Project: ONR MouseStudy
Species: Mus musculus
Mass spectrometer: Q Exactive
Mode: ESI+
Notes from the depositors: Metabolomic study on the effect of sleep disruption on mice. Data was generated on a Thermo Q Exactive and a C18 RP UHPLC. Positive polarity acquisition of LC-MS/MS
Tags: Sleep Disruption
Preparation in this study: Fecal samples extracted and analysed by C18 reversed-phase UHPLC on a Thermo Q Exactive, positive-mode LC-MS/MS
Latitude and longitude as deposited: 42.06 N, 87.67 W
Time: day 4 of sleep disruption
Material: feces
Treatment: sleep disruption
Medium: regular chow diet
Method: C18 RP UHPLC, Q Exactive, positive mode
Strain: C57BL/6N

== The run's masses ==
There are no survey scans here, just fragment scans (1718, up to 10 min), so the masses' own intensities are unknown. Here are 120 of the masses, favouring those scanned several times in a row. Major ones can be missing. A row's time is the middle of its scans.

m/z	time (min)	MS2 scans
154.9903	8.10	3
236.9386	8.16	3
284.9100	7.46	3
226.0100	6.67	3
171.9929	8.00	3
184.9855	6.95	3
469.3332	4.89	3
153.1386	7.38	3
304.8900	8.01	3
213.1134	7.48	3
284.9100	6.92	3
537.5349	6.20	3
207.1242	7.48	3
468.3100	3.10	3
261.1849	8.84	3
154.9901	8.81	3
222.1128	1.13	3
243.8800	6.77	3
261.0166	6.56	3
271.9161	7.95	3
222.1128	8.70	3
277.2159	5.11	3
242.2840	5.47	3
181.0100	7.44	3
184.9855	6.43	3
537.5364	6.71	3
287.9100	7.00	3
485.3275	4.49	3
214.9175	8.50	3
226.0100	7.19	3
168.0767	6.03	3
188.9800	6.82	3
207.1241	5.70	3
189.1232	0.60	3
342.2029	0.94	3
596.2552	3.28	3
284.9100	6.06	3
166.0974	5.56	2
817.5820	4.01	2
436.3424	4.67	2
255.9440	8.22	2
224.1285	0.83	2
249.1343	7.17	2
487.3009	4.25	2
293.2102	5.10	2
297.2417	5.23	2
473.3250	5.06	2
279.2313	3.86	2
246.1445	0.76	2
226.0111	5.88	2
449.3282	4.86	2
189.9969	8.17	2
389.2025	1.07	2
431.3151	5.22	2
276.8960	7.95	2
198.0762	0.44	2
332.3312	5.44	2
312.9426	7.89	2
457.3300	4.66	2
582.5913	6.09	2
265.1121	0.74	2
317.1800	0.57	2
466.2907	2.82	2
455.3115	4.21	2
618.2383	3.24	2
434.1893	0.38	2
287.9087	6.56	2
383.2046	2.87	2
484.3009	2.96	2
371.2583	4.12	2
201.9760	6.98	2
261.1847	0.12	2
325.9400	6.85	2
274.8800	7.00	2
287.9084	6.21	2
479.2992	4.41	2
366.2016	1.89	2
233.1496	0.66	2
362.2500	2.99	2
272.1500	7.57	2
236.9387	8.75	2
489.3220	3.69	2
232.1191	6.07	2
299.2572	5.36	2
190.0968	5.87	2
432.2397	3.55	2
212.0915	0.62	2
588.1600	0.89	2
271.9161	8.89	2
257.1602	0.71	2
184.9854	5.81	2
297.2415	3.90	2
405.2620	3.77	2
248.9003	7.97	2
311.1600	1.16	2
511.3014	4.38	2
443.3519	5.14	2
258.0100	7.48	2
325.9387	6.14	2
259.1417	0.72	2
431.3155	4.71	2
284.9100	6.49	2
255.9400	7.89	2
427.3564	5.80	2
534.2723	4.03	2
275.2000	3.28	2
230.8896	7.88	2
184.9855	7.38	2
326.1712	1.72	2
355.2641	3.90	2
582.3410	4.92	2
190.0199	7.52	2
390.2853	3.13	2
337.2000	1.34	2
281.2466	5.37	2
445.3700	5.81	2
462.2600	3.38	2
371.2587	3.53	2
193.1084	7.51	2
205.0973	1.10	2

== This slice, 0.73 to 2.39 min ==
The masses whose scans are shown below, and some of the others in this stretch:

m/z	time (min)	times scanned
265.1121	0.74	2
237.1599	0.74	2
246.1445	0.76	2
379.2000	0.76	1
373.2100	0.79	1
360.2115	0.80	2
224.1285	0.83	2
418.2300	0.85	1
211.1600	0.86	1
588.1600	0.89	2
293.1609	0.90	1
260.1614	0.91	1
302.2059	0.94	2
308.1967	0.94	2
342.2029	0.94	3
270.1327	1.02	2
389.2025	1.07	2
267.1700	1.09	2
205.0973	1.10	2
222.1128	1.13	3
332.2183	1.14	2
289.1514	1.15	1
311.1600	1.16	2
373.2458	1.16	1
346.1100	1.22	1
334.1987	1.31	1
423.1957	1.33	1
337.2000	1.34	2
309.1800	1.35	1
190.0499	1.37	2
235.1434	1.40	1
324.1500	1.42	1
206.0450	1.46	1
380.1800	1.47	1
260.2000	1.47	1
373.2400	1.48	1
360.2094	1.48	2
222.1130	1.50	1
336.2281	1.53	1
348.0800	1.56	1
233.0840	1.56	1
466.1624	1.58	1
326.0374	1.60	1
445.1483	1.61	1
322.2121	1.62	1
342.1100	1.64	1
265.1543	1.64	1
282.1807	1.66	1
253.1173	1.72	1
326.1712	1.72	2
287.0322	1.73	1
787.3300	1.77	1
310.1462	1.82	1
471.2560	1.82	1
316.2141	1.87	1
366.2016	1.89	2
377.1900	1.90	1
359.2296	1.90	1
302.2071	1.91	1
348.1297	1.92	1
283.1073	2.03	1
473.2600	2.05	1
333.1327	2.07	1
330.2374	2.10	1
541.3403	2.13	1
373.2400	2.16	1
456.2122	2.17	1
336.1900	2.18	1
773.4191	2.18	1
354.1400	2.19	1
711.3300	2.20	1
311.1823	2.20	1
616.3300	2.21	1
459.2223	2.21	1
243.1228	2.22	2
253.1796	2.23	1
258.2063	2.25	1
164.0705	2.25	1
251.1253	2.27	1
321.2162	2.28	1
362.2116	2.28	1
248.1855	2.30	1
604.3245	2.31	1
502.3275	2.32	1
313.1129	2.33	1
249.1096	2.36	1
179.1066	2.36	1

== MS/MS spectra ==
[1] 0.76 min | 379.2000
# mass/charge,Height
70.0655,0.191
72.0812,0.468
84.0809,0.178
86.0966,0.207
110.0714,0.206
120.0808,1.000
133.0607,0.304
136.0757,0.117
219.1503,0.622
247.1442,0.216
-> Ion formula probably C18H27N4O5+. Confidence 0.64.
Peak formulas, by exact mass:
- 247.1442 C14H19N2O2+
- 219.1503 C13H19N2O+
- 136.0757 C8H10NO+
- 133.0607 C4H9N2O3+
- 120.0808 C8H10N+
- 110.0714 C5H8N3+
- 86.0966 C5H12N+
- 84.0809 C5H10N+
- 72.0812 C4H10N+
- 70.0655 C4H8N+

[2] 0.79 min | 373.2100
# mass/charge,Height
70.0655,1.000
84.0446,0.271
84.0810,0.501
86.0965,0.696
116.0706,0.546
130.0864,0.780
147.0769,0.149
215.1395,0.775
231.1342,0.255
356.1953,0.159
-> Ion formula probably C16H29N4O6+. Confidence 0.74.
Peak formulas, by exact mass:
- 231.1342 C10H19N2O4+
- 215.1395 C10H19N2O3+
- 147.0769 C5H11N2O3+
- 130.0864 C6H12NO2+
- 116.0706 C5H10NO2+
- 86.0965 C5H12N+
- 84.0810 C5H10N+
- 84.0446 C4H6NO+
- 70.0655 C4H8N+

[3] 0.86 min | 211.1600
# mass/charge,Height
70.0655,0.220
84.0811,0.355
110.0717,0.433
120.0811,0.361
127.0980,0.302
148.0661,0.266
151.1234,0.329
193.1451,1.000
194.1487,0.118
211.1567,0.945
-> Formula: undetermined. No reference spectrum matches.

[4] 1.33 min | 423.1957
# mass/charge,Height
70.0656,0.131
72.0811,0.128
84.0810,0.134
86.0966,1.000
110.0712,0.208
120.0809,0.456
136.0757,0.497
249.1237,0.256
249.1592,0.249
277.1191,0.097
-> By mass alone: 120.0809 C8H10N+, 86.0966 C5H12N+, 84.0810 C5H10N+, 72.0811 C4H10N+, 70.0656 C4H8N+. Formula: undetermined. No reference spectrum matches.

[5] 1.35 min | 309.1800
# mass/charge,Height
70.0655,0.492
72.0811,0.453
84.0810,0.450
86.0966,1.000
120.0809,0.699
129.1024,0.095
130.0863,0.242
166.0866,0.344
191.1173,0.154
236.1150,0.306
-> Ion C16H25N2O4+, likely [M+H]+ of C16H24N2O4; structure open. Confidence 0.70.
Peak formulas, by exact mass:
- 236.1150 C12H16N2O3+•
- 191.1173 C11H15N2O+
- 166.0866 C9H12NO2+
- 130.0863 C6H12NO2+
- 129.1024 C6H13N2O+
- 120.0809 C8H10N+
- 86.0966 C5H12N+
- 84.0810 C5H10N+
- 72.0811 C4H10N+
- 70.0655 C4H8N+

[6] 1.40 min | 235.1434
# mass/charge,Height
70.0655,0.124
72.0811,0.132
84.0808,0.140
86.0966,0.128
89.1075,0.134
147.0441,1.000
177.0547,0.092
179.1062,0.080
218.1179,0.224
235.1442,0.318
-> Likely Coumaroyl putrescin, NCCCCNC(=O)C=Cc1ccc(O)cc1 or a close isomer (C13H18N2O2, [M+H]+). Confidence 0.76.
Chance of each structure for C13H18N2O2 [M+H]+:
- Coumaroyl putrescin, NCCCCNC(=O)C=Cc1ccc(O)cc1, p=0.46
- N-(4-aminobutyl)-3-(3-hydroxyphenyl)prop-2-enamide, NCCCCNC(=O)C=Cc1cccc(O)c1, p=0.07
- not listed, p=0.47
Peak formulas, by exact mass:
- 235.1442 C13H19N2O2+ precursor
- 218.1179 C13H16NO2+
- 179.1062 C11H15O2+
- 147.0441 C9H7O2+
- 89.1075 C4H13N2+
- 86.0966 C5H12N+
- 84.0808 C5H10N+
- 72.0811 C4H10N+
- 70.0655 C4H8N+

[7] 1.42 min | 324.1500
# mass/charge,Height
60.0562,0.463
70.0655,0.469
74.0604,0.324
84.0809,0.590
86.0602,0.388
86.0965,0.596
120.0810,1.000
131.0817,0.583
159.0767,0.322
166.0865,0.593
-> By mass alone: 120.0810 C8H10N+, 86.0965 C5H12N+, 86.0602 C4H8NO+, 84.0809 C5H10N+, 74.0604 C3H8NO+, 70.0655 C4H8N+. Formula: undetermined. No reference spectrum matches.

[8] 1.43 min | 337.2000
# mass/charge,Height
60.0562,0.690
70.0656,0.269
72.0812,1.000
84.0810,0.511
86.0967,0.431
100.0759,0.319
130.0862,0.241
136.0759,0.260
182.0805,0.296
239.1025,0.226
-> By mass alone: 86.0967 C5H12N+, 84.0810 C5H10N+, 72.0812 C4H10N+, 70.0656 C4H8N+. Formula: undetermined. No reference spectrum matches.

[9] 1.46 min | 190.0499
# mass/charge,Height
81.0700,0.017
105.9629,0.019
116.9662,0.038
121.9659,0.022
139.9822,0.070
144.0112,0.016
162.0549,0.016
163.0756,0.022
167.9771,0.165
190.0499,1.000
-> Ion formula probably C10H8NO3+.

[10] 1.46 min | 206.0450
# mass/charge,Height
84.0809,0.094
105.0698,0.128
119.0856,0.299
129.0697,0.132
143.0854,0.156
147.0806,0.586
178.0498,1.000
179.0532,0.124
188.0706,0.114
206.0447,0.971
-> [M+H]+ of C10H7NO4, probably xanthurenic acid, O=C(O)c1cc(O)c2cccc(O)c2n1.

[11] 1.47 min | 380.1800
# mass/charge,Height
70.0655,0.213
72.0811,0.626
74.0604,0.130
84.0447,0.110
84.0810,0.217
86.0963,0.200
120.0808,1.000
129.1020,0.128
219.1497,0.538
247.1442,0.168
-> Tentatively Val-Phe-Asp, CC(C)C(N)C(=O)NC(Cc1ccccc1)C(=O)NC(CC(=O)O)C(=O)O or a related isomer (C18H25N3O6, [M+H]+). Confidence 0.62. Likely class: Polypeptides.
Peak formulas, by exact mass:
- 247.1442 C14H19N2O2+
- 219.1497 C13H19N2O+
- 129.1020 C6H13N2O+
- 120.0808 C8H10N+
- 86.0963 C5H12N+
- 84.0810 C5H10N+
- 84.0447 C4H6NO+
- 74.0604 C3H8NO+
- 72.0811 C4H10N+
- 70.0655 C4H8N+

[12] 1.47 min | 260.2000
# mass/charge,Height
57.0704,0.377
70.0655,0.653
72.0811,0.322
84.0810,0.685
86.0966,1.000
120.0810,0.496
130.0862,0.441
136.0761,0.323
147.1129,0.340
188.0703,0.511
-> By mass alone: 136.0761 C8H10NO+, 120.0810 C8H10N+, 86.0966 C5H12N+, 84.0810 C5H10N+, 72.0811 C4H10N+, 70.0655 C4H8N+, 57.0704 C4H9+. Candidate ion formulas, none certain: C17H26NO+, score 0.46. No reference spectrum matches.

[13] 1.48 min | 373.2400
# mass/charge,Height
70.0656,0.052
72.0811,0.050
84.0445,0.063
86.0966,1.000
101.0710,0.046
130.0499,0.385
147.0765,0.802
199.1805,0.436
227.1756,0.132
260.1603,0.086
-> By mass alone: 147.0765 C5H11N2O3+, 130.0499 C5H8NO3+, 86.0966 C5H12N+, 84.0445 C4H6NO+, 70.0656 C4H8N+. Formula: undetermined. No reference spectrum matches.

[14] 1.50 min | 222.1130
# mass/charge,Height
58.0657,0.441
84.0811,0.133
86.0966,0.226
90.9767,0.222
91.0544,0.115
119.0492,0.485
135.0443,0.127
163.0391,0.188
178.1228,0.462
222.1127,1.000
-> Ion formula probably C12H16NO3+. Confidence 0.90.
Peak formulas, by exact mass:
- 222.1127 C12H16NO3+ precursor
- 178.1228 C11H16NO+
- 163.0391 C9H7O3+
- 135.0443 C8H7O2+
- 119.0492 C8H7O+
- 91.0544 C7H7+
- 86.0966 C5H12N+
- 84.0811 C5H10N+
- 58.0657 C3H8N+

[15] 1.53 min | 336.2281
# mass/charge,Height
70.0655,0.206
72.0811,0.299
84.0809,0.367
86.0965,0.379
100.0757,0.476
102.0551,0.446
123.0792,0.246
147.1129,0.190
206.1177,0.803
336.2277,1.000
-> Ion C18H30N3O3+, likely [M+H]+ of C18H29N3O3; structure open. Confidence 0.85.
Chance of each structure for C18H29N3O3 [M+H]+:
- CC(=O)NCCCNCCCCNC(=O)CCc1ccc(O)cc1 (in silico), p=0.09
- CC(=O)NCCCCNCCCNC(=O)CCc1ccc(O)cc1 (in silico), p=0.07
- not listed, p=0.84
Peak formulas, by exact mass:
- 336.2277 C18H30N3O3+ precursor
- 206.1177 C12H16NO2+
- 147.1129 C6H15N2O2+
- 123.0792 C6H9N3+•
- 102.0551 C4H8NO2+
- 100.0757 C5H10NO+
- 86.0965 C5H12N+
- 84.0809 C5H10N+
- 72.0811 C4H10N+
- 70.0655 C4H8N+

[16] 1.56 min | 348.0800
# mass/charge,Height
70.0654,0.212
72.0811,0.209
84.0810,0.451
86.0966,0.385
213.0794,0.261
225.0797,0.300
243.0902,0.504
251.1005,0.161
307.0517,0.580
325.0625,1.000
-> By mass alone: 86.0966 C5H12N+, 84.0810 C5H10N+, 72.0811 C4H10N+, 70.0654 C4H8N+. Formula: undetermined. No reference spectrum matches.

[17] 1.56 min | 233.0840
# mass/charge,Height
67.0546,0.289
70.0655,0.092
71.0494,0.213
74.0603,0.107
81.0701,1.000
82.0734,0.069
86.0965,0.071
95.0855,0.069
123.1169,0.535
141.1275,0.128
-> By mass alone: 123.1169 C9H15+, 95.0855 C7H11+, 81.0701 C6H9+, 71.0494 C4H7O+, 67.0546 C5H7+. Formula: undetermined. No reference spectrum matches.

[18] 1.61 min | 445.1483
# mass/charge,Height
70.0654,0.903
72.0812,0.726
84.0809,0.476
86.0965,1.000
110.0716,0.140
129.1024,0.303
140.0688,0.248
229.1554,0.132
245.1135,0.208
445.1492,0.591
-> By mass alone: 86.0965 C5H12N+, 84.0809 C5H10N+, 72.0812 C4H10N+, 70.0654 C4H8N+. Formula: undetermined. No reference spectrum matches.

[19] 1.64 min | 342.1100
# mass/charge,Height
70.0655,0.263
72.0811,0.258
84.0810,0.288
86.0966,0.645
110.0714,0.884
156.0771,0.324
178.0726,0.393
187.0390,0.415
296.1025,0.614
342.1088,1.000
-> Ion C17H16N3O5+, likely [M+H]+ of C17H15N3O5; structure open. Confidence 0.73.
Peak formulas, by exact mass:
- 342.1088 C17H16N3O5+ precursor
- 296.1025 C16H14N3O3+
- 187.0390 C11H7O3+
- 178.0726 C9H10N2O2+•
- 156.0771 C6H10N3O2+
- 110.0714 C5H8N3+
- 84.0810 C5H10N+
- 70.0655 C4H8N+

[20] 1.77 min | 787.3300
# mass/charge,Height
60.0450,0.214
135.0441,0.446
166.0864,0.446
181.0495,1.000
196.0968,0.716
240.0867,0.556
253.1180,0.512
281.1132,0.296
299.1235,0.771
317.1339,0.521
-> By mass alone: 60.0450 C2H6NO+. Formula: undetermined. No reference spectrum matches.

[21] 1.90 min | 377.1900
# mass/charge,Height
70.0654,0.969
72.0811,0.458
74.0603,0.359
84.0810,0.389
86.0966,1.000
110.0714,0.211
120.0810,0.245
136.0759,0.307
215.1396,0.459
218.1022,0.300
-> By mass alone: 120.0810 C8H10N+, 86.0966 C5H12N+, 84.0810 C5H10N+, 74.0603 C3H8NO+, 72.0811 C4H10N+, 70.0654 C4H8N+. Candidate ion formulas, none certain: C16H29N2O8+, score 0.27. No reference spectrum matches.

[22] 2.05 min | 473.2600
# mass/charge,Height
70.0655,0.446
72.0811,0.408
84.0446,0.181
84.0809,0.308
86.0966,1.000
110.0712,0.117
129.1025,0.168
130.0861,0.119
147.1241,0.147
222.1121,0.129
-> Ion formula probably C21H37N4O8+. Confidence 0.69.
Peak formulas, by exact mass:
- 222.1121 C12H16NO3+
- 147.1241 C5H15N4O+
- 130.0861 C6H12NO2+
- 129.1025 C6H13N2O+
- 110.0712 C5H8N3+
- 86.0966 C5H12N+
- 84.0809 C5H10N+
- 84.0446 C4H6NO+
- 72.0811 C4H10N+
- 70.0655 C4H8N+

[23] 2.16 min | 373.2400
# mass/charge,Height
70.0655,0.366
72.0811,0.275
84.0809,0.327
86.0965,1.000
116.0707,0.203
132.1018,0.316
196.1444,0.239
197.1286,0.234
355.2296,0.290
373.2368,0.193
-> Precursor loses H2O to 355.2296. By mass alone: 116.0707 C5H10NO2+, 86.0965 C5H12N+, 84.0809 C5H10N+, 72.0811 C4H10N+, 70.0655 C4H8N+. Formula: undetermined. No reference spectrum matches.

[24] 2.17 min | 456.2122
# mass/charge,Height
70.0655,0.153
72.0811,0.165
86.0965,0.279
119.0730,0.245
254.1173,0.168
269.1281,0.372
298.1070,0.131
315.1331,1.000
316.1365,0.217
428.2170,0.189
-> Tentatively Renieramide, CC(C)CC1NC(=O)C(N)Cc2ccc(O)c(c2)Oc2ccc(cc2)CC(C(=O)O)NC1=O or a related isomer (C24H29N3O6, [M+H]+). Confidence 0.51. Likely class: Carboxylic acids and derivatives.
Chance of each structure for C24H29N3O6 [M+H]+:
- Renieramide, CC(C)CC1NC(=O)C(N)Cc2ccc(O)c(c2)Oc2ccc(cc2)CC(C(=O)O)NC1=O, p=0.35
- CCC(C)C1NC(=O)C(N)Cc2ccc(O)c(c2)Oc2ccc(cc2)CC(C(=O)O)NC1=O (in silico), p=0.03
- not listed, p=0.62
Peak formulas, by exact mass:
- 428.2170 C23H30N3O5+
- 315.1331 C17H19N2O4+
- 298.1070 C17H16NO4+
- 269.1281 C16H17N2O2+
- 254.1173 C16H16NO2+
- 119.0730 C8H9N+•
- 86.0965 C5H12N+
- 72.0811 C4H10N+
- 70.0655 C4H8N+

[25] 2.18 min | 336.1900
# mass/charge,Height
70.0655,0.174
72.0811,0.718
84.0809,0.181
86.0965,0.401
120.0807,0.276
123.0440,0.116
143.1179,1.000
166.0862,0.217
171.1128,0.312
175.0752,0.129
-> Tentatively Ala-Val-Phe, CC(N)C(=O)NC(C(=O)NC(Cc1ccccc1)C(=O)O)C(C)C or a related isomer (C17H25N3O4, [M+H]+). Confidence 0.53. Likely class: Polypeptides.
Chance of each structure for C17H25N3O4 [M+H]+:
- Ala-Val-Phe, CC(N)C(=O)NC(C(=O)NC(Cc1ccccc1)C(=O)O)C(C)C, p=0.25
- Val-Ala-Phe, CC(NC(=O)C(N)C(C)C)C(=O)NC(Cc1ccccc1)C(=O)O, p=0.07
- not listed, p=0.68
Peak formulas, by exact mass:
- 175.0752 C11H11O2+
- 171.1128 C8H15N2O2+
- 166.0862 C9H12NO2+
- 143.1179 C7H15N2O+
- 123.0440 C7H7O2+
- 120.0807 C8H10N+
- 86.0965 C5H12N+
- 84.0809 C5H10N+
- 72.0811 C4H10N+
- 70.0655 C4H8N+

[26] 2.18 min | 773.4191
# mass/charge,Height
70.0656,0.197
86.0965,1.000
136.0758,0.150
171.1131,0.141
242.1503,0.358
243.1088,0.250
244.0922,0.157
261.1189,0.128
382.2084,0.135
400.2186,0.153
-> Ion formula probably C32H57N10O12+. Confidence 0.52.
Peak formulas, by exact mass:
- 261.1189 C9H17N4O5+
- 244.0922 C9H14N3O5+
- 242.1503 C11H20N3O3+
- 171.1131 C8H15N2O2+
- 136.0758 C8H10NO+
- 86.0965 C5H12N+
- 70.0656 C4H8N+

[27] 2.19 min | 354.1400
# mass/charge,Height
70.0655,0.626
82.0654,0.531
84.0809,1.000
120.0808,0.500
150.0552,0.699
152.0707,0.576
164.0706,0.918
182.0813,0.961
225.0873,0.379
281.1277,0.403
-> By mass alone: 120.0808 C8H10N+, 84.0809 C5H10N+, 82.0654 C5H8N+, 70.0655 C4H8N+. Formula: undetermined. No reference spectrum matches.

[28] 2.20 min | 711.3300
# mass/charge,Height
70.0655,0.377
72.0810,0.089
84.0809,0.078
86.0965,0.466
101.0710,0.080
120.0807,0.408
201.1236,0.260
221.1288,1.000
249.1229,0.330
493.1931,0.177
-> By mass alone: 120.0807 C8H10N+, 101.0710 C4H9N2O+, 86.0965 C5H12N+, 84.0809 C5H10N+, 72.0810 C4H10N+, 70.0655 C4H8N+. Formula: undetermined. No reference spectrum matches.

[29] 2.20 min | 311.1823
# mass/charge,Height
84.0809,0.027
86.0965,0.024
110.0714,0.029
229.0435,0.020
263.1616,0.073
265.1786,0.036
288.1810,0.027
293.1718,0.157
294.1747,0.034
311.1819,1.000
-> Precursor loses H2O to 293.1718, CH2O2 to 265.1786. By mass alone: 86.0965 C5H12N+, 84.0809 C5H10N+. Candidate ion formulas, none certain: C12H27N2O7+, score 0.12. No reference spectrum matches.

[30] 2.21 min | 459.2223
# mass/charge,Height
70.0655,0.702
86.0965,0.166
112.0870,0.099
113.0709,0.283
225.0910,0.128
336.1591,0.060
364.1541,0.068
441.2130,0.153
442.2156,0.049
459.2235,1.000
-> Precursor loses H2O to 441.2130. By mass alone: 113.0709 C5H9N2O+, 86.0965 C5H12N+, 70.0655 C4H8N+. Candidate ion formulas, none certain: C23H31N4O6+, score 0.16. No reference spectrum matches.

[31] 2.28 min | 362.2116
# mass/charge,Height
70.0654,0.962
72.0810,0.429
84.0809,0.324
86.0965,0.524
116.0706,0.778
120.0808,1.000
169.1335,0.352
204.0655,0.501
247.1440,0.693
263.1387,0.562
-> Ion C16H32N3O4S+, likely [M+H]+ of C16H31N3O4S; structure open. A better scan would help confirm this. Confidence 0.78.
Peak formulas, by exact mass:
- 247.1440 C14H19N2O2+
- 169.1335 C9H17N2O+
- 120.0808 C8H10N+
- 116.0706 C5H10NO2+
- 86.0965 C5H12N+
- 84.0809 C5H10N+
- 72.0810 C4H10N+
- 70.0654 C4H8N+

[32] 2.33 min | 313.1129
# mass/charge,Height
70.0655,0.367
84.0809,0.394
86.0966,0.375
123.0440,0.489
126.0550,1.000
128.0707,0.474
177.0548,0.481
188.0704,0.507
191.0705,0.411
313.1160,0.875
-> By mass alone: 86.0966 C5H12N+, 84.0809 C5H10N+, 70.0655 C4H8N+. Formula: undetermined. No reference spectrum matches.

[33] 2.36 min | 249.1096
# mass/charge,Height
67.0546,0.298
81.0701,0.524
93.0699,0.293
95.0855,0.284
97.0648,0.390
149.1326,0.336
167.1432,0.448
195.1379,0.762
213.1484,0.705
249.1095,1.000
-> By mass alone: 149.1326 C11H17+, 95.0855 C7H11+, 93.0699 C7H9+, 81.0701 C6H9+, 67.0546 C5H7+. Formula: undetermined. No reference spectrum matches.

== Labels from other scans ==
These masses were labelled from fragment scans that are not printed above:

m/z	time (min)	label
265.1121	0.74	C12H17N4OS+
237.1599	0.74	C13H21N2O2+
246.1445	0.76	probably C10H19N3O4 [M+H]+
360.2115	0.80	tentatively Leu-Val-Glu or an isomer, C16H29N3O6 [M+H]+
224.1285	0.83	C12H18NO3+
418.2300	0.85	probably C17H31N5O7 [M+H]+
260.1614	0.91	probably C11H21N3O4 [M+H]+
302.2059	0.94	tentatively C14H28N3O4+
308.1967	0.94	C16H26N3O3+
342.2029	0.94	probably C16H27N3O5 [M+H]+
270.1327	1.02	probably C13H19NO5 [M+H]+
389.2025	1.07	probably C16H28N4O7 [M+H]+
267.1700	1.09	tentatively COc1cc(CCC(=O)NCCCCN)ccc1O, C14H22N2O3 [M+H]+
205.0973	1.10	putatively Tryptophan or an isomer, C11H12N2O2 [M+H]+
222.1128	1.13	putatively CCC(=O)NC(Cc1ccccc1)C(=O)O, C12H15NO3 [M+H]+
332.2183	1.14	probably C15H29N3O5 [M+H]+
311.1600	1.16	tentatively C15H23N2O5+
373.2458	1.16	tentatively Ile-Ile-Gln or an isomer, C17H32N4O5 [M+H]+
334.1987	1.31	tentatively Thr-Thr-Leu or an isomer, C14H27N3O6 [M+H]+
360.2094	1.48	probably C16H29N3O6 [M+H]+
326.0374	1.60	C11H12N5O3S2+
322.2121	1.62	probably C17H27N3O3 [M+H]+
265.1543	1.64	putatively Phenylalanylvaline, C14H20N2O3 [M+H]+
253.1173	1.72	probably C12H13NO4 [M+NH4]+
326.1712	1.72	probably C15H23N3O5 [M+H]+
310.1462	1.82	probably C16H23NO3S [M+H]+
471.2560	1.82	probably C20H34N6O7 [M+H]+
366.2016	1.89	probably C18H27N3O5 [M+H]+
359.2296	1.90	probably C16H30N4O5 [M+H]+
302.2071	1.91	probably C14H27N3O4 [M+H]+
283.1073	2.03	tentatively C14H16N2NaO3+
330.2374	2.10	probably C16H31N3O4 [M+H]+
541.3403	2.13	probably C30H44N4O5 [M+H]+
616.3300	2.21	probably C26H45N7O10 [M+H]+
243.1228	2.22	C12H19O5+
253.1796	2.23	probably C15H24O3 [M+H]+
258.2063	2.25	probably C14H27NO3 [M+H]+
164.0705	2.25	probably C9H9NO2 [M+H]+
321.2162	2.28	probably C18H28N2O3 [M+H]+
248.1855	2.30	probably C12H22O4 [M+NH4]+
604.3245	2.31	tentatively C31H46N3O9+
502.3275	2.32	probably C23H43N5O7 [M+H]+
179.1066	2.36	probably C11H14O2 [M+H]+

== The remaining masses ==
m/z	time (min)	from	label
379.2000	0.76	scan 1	tentatively C18H27N4O5+
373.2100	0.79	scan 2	tentatively C16H29N4O6+
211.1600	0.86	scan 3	not assigned
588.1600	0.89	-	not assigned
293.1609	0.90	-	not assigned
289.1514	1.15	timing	probably [M+Na]+ of the molecule that gives 267.1700 (tentatively COc1cc(CCC(=O)NCCCCN)ccc1O)
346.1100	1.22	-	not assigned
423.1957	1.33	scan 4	not assigned
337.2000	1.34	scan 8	not assigned
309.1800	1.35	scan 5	probably C16H24N2O4 [M+H]+
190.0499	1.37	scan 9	tentatively C10H8NO3+
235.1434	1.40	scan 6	likely Coumaroyl putrescin or an isomer, C13H18N2O2 [M+H]+
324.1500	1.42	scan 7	not assigned
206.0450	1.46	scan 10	likely xanthurenic acid, C10H7NO4 [M+H]+
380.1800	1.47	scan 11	tentatively Val-Phe-Asp or an isomer, C18H25N3O6 [M+H]+
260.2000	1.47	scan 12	not assigned
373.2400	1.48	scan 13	not assigned
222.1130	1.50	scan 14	tentatively C12H16NO3+
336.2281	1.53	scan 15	probably C18H29N3O3 [M+H]+
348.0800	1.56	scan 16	not assigned
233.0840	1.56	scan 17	not assigned
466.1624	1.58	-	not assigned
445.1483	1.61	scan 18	not assigned
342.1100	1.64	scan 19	probably C17H15N3O5 [M+H]+
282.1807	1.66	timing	probably [M+NH4]+ of the molecule that gives 265.1543 (putatively Phenylalanylvaline)
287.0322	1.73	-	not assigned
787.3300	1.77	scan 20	not assigned
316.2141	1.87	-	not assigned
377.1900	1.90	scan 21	not assigned
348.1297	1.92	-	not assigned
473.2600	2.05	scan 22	tentatively C21H37N4O8+
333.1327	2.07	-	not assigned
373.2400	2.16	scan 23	not assigned
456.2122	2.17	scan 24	tentatively Renieramide or an isomer, C24H29N3O6 [M+H]+
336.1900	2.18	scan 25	tentatively Ala-Val-Phe or an isomer, C17H25N3O4 [M+H]+
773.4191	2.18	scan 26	tentatively C32H57N10O12+
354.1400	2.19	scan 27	not assigned
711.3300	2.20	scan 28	not assigned
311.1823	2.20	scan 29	not assigned
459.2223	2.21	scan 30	not assigned
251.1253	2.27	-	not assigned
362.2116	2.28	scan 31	probably C16H31N3O4S [M+H]+
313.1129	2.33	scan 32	not assigned
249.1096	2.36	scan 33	not assigned

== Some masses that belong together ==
- At 1.09 min, 2 masses probably come from one molecule, tentatively COc1cc(CCC(=O)NCCCCN)ccc1O (C14H22N2O3): 267.1700 [M+H]+ and 289.1514 [M+Na]+.
- At 1.64 min, 2 masses probably come from one molecule, putatively Phenylalanylvaline (C14H20N2O3): 265.1543 [M+H]+ and 282.1807 [M+NH4]+.